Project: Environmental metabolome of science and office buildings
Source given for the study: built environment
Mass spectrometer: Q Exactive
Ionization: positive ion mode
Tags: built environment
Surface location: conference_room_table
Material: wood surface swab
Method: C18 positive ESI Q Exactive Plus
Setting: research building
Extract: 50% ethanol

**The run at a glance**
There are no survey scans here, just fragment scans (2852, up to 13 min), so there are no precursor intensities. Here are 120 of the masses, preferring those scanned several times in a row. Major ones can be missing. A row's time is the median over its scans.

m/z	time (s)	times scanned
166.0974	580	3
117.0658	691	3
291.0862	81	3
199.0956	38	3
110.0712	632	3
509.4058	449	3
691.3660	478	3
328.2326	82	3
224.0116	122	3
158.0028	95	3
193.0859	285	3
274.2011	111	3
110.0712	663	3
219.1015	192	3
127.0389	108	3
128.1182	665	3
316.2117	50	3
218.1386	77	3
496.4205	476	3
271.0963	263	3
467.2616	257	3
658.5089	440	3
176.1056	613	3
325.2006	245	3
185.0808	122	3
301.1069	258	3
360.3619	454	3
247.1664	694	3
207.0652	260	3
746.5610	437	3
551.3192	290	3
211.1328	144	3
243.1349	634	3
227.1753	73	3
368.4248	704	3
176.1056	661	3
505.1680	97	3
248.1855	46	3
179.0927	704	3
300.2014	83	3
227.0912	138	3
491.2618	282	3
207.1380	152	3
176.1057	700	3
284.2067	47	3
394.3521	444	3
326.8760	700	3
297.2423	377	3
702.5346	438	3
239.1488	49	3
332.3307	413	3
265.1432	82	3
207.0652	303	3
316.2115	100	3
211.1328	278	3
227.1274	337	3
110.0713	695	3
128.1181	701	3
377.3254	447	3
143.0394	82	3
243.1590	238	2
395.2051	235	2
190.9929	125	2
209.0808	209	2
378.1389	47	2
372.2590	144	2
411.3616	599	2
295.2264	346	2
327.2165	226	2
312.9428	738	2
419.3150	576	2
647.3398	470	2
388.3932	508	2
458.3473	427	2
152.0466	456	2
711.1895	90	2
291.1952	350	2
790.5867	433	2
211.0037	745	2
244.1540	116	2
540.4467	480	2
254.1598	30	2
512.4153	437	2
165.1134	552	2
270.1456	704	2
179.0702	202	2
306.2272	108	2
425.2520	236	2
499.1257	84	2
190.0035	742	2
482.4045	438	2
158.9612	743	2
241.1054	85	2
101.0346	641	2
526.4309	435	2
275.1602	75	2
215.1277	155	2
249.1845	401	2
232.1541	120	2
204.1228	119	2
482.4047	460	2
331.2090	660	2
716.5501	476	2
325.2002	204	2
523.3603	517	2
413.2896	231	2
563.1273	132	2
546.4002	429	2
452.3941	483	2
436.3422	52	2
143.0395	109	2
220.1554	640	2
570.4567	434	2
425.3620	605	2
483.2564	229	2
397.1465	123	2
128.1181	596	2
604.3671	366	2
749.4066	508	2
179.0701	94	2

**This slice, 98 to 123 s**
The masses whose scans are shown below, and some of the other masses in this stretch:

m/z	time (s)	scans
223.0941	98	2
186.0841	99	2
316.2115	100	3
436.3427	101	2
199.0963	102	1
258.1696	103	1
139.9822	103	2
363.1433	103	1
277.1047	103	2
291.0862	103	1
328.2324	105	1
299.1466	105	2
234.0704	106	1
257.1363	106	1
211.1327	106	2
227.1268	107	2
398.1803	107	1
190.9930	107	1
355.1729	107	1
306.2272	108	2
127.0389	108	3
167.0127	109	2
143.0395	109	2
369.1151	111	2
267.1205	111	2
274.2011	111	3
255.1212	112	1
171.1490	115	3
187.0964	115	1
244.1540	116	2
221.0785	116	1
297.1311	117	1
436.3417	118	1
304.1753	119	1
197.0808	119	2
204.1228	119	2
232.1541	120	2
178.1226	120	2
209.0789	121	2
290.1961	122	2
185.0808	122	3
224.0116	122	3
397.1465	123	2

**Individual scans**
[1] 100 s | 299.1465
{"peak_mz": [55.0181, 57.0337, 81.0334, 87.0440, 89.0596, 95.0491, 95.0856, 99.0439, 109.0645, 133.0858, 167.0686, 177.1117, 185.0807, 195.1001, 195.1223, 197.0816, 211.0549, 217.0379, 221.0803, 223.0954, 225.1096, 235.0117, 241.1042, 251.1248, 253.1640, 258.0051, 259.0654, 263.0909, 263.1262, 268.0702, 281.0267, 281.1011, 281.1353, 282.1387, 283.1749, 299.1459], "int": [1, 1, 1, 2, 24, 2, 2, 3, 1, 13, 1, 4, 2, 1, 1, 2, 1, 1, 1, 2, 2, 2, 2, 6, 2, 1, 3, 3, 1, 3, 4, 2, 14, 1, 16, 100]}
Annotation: Ion C13H24NaO6+, likely [M+Na]+ of C13H24O6; structure open. Confidence 0.90.
Fragment ions: 299.1459 C13H24NaO6+ (precursor); 281.1353 C13H22NaO5+; 251.1248 C12H20NaO4+; 241.1042 C10H18NaO5+; 225.1096 C10H18NaO4+; 197.0816 C10H13O4+; 195.1223 C8H19O5+; 185.0807 C9H13O4+; 177.1117 C8H17O4+; 167.0686 C7H12NaO3+; 133.0858 C6H13O3+; 109.0645 C7H9O+; 99.0439 C5H7O2+; 95.0856 C7H11+; 95.0491 C6H7O+; 89.0596 C4H9O2+; 87.0440 C4H7O2+; 81.0334 C5H5O+; 57.0337 C3H5O+; 55.0181 C3H3O+

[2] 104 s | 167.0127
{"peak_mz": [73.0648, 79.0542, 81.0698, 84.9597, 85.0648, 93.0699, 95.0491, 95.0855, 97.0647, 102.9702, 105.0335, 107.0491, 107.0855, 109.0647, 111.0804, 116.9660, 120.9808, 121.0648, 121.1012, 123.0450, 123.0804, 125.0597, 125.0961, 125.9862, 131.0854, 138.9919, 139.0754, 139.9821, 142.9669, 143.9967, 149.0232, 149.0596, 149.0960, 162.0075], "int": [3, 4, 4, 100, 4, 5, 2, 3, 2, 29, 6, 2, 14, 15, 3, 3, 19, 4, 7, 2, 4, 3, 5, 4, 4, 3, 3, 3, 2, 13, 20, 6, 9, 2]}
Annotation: Reads as inorganic or metal-containing ion. A better scan would help confirm this. Confidence 0.78.

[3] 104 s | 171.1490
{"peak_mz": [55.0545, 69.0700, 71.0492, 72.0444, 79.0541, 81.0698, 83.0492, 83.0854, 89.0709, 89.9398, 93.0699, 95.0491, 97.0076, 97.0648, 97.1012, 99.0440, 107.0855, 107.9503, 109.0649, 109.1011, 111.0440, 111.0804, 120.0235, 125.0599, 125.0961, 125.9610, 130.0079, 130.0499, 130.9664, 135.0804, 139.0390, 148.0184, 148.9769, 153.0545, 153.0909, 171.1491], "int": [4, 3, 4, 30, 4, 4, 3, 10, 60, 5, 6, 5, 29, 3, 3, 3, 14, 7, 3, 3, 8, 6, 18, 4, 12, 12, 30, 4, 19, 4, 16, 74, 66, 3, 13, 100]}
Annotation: Ion formula probably C9H19N2O+. A better scan would help confirm this. Some main peaks are unassigned, so the spectrum may be mixed.

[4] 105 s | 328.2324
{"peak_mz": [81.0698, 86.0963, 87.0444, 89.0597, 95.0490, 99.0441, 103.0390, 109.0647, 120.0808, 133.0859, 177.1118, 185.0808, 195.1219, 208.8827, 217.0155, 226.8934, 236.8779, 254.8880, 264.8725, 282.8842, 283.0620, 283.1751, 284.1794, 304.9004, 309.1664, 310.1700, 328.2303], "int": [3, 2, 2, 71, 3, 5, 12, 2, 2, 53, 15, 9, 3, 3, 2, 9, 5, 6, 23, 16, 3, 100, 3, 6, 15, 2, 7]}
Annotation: Ion formula probably C14H34NO7+. Confidence 0.71.
Fragment ions: 328.2303 C14H34NO7+ (precursor); 283.1751 C12H27O7+; 177.1118 C8H17O4+; 133.0859 C6H13O3+; 103.0390 C4H7O3+; 99.0441 C5H7O2+; 89.0597 C4H9O2+
Candidates for C14H30O7 [M+NH4]+, with the chance of each: CCOCCOCCOCCOCCOCCOCCO (0.28); CCC(O)COCCOCCOCCOCCOCCO (0.07); other (0.65)

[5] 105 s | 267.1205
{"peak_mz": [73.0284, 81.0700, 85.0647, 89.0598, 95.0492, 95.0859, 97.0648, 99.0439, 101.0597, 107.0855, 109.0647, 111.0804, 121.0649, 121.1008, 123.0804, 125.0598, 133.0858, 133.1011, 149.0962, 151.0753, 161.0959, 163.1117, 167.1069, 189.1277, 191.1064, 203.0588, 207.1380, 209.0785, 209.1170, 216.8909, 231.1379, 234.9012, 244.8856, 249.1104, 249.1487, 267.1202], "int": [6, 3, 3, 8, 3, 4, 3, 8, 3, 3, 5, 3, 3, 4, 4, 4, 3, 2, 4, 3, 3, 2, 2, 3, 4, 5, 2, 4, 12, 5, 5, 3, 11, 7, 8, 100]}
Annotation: Ion C12H20NaO5+, likely [M+Na]+ of C12H20O5; structure open. Confidence 0.83.
Fragment ions: 267.1202 C12H20NaO5+ (precursor); 249.1104 C12H18NaO4+; 209.1170 C12H17O3+; 209.0785 C9H14NaO4+; 191.1064 C12H15O2+; 167.1069 C10H15O2+; 163.1117 C11H15O+; 161.0959 C11H13O+; 151.0753 C9H11O2+; 149.0962 C10H13O+; 133.1011 C10H13+; 133.0858 C6H13O3+; 125.0598 C7H9O2+; 123.0804 C8H11O+; 121.1008 C9H13+; 121.0649 C8H9O+; 111.0804 C7H11O+; 109.0647 C7H9O+; 107.0855 C8H11+; 101.0597 C5H9O2+; 99.0439 C5H7O2+; 97.0648 C6H9O+; 95.0859 C7H11+; 95.0492 C6H7O+; 89.0598 C4H9O2+; 85.0647 C5H9O+; 81.0700 C6H9+; 73.0284 C3H5O2+

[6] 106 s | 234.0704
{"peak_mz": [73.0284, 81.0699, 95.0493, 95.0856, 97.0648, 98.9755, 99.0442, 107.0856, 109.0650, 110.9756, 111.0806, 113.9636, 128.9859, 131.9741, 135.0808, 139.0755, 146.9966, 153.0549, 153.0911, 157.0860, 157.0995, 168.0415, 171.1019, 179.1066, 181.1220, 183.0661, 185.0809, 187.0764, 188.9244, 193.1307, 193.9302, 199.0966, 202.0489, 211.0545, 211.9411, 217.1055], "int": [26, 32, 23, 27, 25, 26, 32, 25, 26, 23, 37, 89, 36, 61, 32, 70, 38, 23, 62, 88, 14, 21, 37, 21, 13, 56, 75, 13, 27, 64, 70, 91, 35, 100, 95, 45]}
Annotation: Low-mass fragments fit 107.0856 C8H11+, 95.0493 C6H7O+, 81.0699 C6H9+, 73.0284 C3H5O2+.

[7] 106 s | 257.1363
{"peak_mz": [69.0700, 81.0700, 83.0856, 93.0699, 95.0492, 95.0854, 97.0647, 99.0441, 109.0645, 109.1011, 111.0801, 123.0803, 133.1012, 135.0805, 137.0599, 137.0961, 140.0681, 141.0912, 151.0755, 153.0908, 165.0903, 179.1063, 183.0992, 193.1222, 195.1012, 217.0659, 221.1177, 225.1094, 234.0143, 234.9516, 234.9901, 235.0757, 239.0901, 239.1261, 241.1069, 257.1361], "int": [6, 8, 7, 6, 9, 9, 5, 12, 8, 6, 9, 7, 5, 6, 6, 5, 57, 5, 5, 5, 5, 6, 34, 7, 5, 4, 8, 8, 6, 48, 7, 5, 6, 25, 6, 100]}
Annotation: Ion formula probably C11H22NaO5+. The call may need more than this one scan. Confidence 0.56.
Fragment ions: 257.1361 C11H22NaO5+ (precursor); 239.1261 C11H20NaO4+; 225.1094 C10H18NaO4+; 183.0992 C8H16NaO3+; 179.1063 C11H15O2+; 165.0903 C10H13O2+; 153.0908 C9H13O2+; 151.0755 C9H11O2+; 141.0912 C8H13O2+; 137.0961 C9H13O+; 137.0599 C8H9O2+; 135.0805 C9H11O+; 133.1012 C10H13+; 123.0803 C8H11O+; 111.0801 C7H11O+; 109.1011 C8H13+; 109.0645 C7H9O+; 99.0441 C5H7O2+; 97.0647 C6H9O+; 95.0854 C7H11+; 95.0492 C6H7O+; 93.0699 C7H9+; 83.0856 C6H11+; 81.0700 C6H9+; 69.0700 C5H9+

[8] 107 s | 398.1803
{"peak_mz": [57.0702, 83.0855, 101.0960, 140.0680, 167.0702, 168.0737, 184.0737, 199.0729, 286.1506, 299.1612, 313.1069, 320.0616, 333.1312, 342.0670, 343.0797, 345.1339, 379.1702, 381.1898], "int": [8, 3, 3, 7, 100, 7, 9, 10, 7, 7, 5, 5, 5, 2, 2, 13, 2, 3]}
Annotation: Ion C19H28NO8+, likely [M+NH4]+ of C19H24O8; structure open. Confidence 0.85.
Fragment ions: 345.1339 C19H21O6+; 313.1069 C18H17O5+; 167.0702 C9H11O3+; 57.0702 C4H9+
Candidates for C19H24O8 [M+NH4]+, with the chance of each: 1,2-bis(4-hydroxy-3,5-dimethoxyphenyl)propane-1,3-diol, COc1cc(C(O)C(CO)c2cc(OC)c(O)c(OC)c2)cc(OC)c1O (0.15); COc1cc(CO)ccc1OC(CO)C(O)c1cc(OC)c(O)c(OC)c1 (0.04); other (0.81)

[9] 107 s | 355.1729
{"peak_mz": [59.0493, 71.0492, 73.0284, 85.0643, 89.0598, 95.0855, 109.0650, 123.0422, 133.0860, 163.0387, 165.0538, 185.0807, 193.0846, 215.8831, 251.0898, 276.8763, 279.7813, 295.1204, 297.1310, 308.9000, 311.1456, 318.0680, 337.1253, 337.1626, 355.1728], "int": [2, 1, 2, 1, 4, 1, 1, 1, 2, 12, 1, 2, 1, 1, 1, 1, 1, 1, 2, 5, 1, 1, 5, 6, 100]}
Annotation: Losses from the precursor: H2O to 337.1626. Low-mass fragments fit 133.0860 C6H13O3+, 109.0650 C7H9O+, 95.0855 C7H11+, 89.0598 C4H9O2+, 73.0284 C3H5O2+, 71.0492 C4H7O+, 59.0493 C3H7O+.

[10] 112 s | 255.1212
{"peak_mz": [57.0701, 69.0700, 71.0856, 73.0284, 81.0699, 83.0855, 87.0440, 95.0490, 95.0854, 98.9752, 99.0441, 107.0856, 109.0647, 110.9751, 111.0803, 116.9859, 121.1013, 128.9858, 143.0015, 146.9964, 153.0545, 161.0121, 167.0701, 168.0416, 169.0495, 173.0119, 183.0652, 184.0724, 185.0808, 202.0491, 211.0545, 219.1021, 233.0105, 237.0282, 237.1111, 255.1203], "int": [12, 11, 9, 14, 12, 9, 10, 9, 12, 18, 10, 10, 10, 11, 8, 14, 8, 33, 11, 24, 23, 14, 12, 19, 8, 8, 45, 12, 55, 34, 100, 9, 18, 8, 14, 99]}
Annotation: Losses from the precursor: H2O to 237.1111. Low-mass fragments fit 169.0495 C8H9O4+, 153.0545 C8H9O3+, 121.1013 C9H13+, 111.0803 C7H11O+, 109.0647 C7H9O+, 107.0856 C8H11+, 99.0441 C5H7O2+, 95.0854 C7H11+, 95.0490 C6H7O+, 87.0440 C4H7O2+, 83.0855 C6H11+, 81.0699 C6H9+, 73.0284 C3H5O2+, 71.0856 C5H11+, 69.0700 C5H9+, 57.0701 C4H9+.

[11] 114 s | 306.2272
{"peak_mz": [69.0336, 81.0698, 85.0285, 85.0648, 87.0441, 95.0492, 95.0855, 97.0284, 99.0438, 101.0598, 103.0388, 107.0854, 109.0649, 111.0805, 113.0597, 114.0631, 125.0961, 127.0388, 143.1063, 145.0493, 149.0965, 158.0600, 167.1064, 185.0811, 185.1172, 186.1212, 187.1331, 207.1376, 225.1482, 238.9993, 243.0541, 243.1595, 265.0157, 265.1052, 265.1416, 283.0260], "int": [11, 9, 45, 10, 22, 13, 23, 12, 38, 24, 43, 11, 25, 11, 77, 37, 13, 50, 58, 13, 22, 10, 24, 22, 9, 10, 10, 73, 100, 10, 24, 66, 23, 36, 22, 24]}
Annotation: Ion C15H32NO5+, likely [M+NH4]+ of C15H28O5; structure open. A better scan would help confirm this. Confidence 0.71.
Fragment ions: 243.1595 C13H23O4+; 225.1482 C13H21O3+; 207.1376 C13H19O2+; 187.1331 C10H19O3+; 167.1064 C10H15O2+; 149.0965 C10H13O+; 145.0493 C6H9O4+; 143.1063 C8H15O2+; 127.0388 C6H7O3+; 125.0961 C8H13O+; 113.0597 C6H9O2+; 111.0805 C7H11O+; 109.0649 C7H9O+; 107.0854 C8H11+; 103.0388 C4H7O3+; 101.0598 C5H9O2+; 99.0438 C5H7O2+; 97.0284 C5H5O2+; 95.0855 C7H11+; 95.0492 C6H7O+; 87.0441 C4H7O2+; 85.0648 C5H9O+; 85.0285 C4H5O2+; 81.0698 C6H9+; 69.0336 C4H5O+

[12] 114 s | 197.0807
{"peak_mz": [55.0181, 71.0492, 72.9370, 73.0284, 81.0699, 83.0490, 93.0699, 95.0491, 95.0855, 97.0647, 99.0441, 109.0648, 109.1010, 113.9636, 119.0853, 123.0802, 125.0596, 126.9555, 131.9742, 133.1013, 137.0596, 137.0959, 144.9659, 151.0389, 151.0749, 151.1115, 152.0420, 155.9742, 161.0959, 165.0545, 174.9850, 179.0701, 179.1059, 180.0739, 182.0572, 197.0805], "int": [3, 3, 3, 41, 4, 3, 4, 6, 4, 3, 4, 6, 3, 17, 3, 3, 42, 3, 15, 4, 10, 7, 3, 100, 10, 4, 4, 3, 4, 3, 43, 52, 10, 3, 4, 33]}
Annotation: Ion C10H13O4+, likely [M+H]+ of C10H12O4; structure open. Confidence 0.99. Likely class: Organooxygen compounds.
Fragment ions: 197.0805 C10H13O4+ (precursor); 179.0701 C10H11O3+; 151.0749 C9H11O2+; 151.0389 C8H7O3+; 137.0596 C8H9O2+; 125.0596 C7H9O2+; 109.0648 C7H9O+; 99.0441 C5H7O2+; 95.0855 C7H11+; 95.0491 C6H7O+; 93.0699 C7H9+; 81.0699 C6H9+; 73.0284 C3H5O2+
Candidates for C10H12O4 [M+H]+, with the chance of each: beta-Hydroxypropiovanillone, COc1cc(C(=O)CCO)ccc1O (0.20); other (0.80)

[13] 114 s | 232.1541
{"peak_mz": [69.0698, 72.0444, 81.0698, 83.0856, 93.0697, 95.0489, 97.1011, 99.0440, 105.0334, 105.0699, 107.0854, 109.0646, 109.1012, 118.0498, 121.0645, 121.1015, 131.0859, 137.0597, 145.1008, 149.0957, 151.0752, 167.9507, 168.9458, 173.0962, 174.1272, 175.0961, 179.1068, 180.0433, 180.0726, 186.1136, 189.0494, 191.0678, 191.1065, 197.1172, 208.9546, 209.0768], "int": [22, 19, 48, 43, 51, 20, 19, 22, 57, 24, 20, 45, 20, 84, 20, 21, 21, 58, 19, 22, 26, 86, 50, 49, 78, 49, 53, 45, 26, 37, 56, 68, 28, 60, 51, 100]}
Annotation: Ion formula probably C11H22NO4+. Confidence 0.81.
Fragment ions: 197.1172 C11H17O3+; 179.1068 C11H15O2+; 175.0961 C8H15O4+; 151.0752 C9H11O2+; 149.0957 C10H13O+; 137.0597 C8H9O2+; 131.0859 C10H11+; 121.1015 C9H13+; 121.0645 C8H9O+; 109.1012 C8H13+; 109.0646 C7H9O+; 107.0854 C8H11+; 105.0699 C8H9+; 105.0334 C7H5O+; 99.0440 C5H7O2+; 97.1011 C7H13+; 95.0489 C6H7O+; 93.0697 C7H9+; 83.0856 C6H11+; 81.0698 C6H9+; 69.0698 C5H9+

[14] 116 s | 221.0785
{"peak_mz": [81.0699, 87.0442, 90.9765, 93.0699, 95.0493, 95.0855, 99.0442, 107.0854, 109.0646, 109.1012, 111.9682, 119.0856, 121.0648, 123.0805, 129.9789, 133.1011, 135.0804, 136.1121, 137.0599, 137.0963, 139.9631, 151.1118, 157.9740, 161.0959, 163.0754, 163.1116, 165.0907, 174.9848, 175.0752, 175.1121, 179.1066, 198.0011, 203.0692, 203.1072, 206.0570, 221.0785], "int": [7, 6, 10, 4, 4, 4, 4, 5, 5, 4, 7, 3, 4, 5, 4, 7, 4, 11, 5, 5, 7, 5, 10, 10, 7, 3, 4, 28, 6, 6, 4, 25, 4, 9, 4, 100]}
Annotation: Ion C10H14NaO4+, likely [M+Na]+ of C10H14O4; structure open.

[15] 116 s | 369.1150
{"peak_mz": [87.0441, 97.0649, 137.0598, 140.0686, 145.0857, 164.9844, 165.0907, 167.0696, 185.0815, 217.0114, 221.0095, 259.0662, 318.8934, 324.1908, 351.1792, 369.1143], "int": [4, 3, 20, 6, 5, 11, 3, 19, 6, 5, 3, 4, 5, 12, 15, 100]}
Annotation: Ion formula probably C15H22NaO9+. A better scan would help confirm this.

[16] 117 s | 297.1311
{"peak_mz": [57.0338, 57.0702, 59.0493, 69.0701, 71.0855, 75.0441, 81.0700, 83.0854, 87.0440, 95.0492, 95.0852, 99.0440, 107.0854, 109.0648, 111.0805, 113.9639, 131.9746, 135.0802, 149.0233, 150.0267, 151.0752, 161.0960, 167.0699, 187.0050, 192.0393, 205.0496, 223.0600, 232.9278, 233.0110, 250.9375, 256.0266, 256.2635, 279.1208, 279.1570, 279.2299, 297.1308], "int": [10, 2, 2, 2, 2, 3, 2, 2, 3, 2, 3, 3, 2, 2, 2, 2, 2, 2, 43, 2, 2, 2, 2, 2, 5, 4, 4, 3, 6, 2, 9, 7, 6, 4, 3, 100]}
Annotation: Ion formula probably C13H22NaO6+. Confidence 0.63.
Fragment ions: 297.1308 C13H22NaO6+ (precursor); 279.1208 C13H20NaO5+; 149.0233 C8H5O3+; 109.0648 C7H9O+; 107.0854 C8H11+; 99.0440 C5H7O2+; 95.0852 C7H11+; 95.0492 C6H7O+; 87.0440 C4H7O2+; 81.0700 C6H9+; 75.0441 C3H7O2+; 71.0855 C5H11+; 69.0701 C5H9+; 59.0493 C3H7O+; 57.0702 C4H9+; 57.0338 C3H5O+

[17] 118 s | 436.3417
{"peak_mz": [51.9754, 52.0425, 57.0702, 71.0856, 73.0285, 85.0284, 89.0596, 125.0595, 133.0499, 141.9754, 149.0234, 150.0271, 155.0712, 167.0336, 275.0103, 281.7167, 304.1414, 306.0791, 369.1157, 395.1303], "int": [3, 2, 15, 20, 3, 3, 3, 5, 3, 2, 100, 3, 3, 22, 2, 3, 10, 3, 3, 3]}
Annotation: Ion C26H46NO4+, likely [M+NH4]+ of C26H42O4; structure open. Confidence 0.90. Likely class: Benzene and substituted derivatives.
Fragment ions: 167.0336 C8H7O4+; 149.0234 C8H5O3+; 125.0595 C7H9O2+; 71.0856 C5H11+; 57.0702 C4H9+
Candidates for C26H42O4 [M+NH4]+, with the chance of each: Dinonyl phthalate, CCCCCCCCCOC(=O)c1ccccc1C(=O)OCCCCCCCCC (0.11); Octyl decyl phthalate, CCCCCCCCCCOC(=O)c1ccccc1C(=O)OCCCCCCCC (0.05); 1-O-heptyl 2-O-undecyl benzene-1,2-dicarboxylate, CCCCCCCCCCCOC(=O)c1ccccc1C(=O)OCCCCCCC (0.04); bis(2-ethylheptyl) benzene-1,2-dicarboxylate, CCCCCC(CC)COC(=O)c1ccccc1C(=O)OCC(CC)CCCCC (0.03); other (0.77)

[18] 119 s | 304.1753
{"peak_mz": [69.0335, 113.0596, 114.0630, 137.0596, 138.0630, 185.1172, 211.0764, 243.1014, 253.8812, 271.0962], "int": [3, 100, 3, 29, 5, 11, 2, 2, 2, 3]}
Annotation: [M+NH4]+ of C14H22O6, probably C=C(C)C(=O)OCCOCCOCCOC(=O)C(=C)C. Confidence 0.75. Likely class: Carboxylic acids and derivatives.
Fragment ions: 185.1172 C10H17O3+; 137.0596 C8H9O2+; 113.0596 C6H9O2+ (piece *CCOC(=O)C(=C)C)
Candidates for C14H22O6 [M+NH4]+, with the chance of each: C=C(C)C(=O)OCCOCCOCCOC(=O)C(=C)C (0.75); other (0.25)

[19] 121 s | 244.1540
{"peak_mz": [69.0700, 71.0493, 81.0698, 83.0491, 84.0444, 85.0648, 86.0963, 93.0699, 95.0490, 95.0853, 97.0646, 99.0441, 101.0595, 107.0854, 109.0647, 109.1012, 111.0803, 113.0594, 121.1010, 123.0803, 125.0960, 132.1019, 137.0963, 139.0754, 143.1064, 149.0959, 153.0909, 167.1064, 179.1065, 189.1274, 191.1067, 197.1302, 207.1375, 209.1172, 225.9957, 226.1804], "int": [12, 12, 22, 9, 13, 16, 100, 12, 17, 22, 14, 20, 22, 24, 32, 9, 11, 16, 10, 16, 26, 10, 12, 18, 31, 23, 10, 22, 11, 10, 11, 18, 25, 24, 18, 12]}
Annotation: Composition C12H22NO4+; not identified further. Confidence 0.97.
Fragment ions: 209.1172 C12H17O3+; 191.1067 C12H15O2+; 179.1065 C11H15O2+; 167.1064 C10H15O2+; 153.0909 C9H13O2+; 149.0959 C10H13O+; 143.1064 C8H15O2+; 139.0754 C8H11O2+; 137.0963 C9H13O+; 125.0960 C8H13O+; 123.0803 C8H11O+; 121.1010 C9H13+; 113.0594 C6H9O2+; 111.0803 C7H11O+; 109.1012 C8H13+; 109.0647 C7H9O+; 107.0854 C8H11+; 101.0595 C5H9O2+; 99.0441 C5H7O2+; 97.0646 C6H9O+; 95.0853 C7H11+; 95.0490 C6H7O+; 93.0699 C7H9+; 85.0648 C5H9O+; 83.0491 C5H7O+; 81.0698 C6H9+; 71.0493 C4H7O+; 69.0700 C5H9+

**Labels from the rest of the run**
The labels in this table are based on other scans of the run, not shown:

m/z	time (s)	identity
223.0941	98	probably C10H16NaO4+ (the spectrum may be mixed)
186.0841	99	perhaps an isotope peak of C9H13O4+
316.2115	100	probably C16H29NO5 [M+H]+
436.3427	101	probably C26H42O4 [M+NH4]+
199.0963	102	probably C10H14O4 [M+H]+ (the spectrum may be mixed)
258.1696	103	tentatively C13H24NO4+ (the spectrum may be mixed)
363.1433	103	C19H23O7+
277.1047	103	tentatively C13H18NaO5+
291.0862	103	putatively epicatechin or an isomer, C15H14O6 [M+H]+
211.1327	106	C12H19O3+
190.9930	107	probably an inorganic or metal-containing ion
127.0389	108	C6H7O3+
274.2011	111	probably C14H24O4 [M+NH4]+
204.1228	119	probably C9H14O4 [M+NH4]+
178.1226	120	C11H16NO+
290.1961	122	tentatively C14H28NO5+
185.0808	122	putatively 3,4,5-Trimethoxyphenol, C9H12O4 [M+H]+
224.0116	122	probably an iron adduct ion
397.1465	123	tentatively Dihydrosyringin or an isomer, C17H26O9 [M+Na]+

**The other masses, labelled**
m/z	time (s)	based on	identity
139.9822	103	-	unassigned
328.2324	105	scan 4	tentatively C14H34NO7+
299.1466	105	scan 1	probably C13H24O6 [M+Na]+
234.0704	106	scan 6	unassigned
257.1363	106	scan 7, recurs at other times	tentatively C11H22NaO5+ (perhaps background, or a peak's tail)
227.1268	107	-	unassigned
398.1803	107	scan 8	probably C19H24O8 [M+NH4]+
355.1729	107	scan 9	unassigned
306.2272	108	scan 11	probably C15H28O5 [M+NH4]+
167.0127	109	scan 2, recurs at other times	probably an inorganic or metal-containing ion (perhaps background, or a peak's tail)
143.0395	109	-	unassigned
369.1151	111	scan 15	tentatively C15H22NaO9+
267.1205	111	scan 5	probably C12H20O5 [M+Na]+
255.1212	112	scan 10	unassigned
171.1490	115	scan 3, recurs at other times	tentatively C9H19N2O+ (the spectrum may be mixed) (perhaps background, or a peak's tail)
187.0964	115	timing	probably [M+H]+ of the molecule that gives 204.1228 (C9H14O4)
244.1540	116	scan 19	C12H22NO4+
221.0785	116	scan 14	probably C10H14O4 [M+Na]+
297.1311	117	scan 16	tentatively C13H22NaO6+
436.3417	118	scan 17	probably C26H42O4 [M+NH4]+
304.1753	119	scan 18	likely C=C(C)C(=O)OCCOCCOCCOC(=O)C(=C)C, C14H22O6 [M+NH4]+, usually a lab contaminant
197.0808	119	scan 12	probably C10H12O4 [M+H]+
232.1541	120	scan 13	tentatively C11H22NO4+
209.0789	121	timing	probably [M+Na]+ of the molecule that gives 204.1228 (C9H14O4)

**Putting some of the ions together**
- At 119 s, 3 masses probably come from one molecule, C9H14O4: 204.1228 [M+NH4]+, 187.0964 [M+H]+ and 209.0789 [M+Na]+.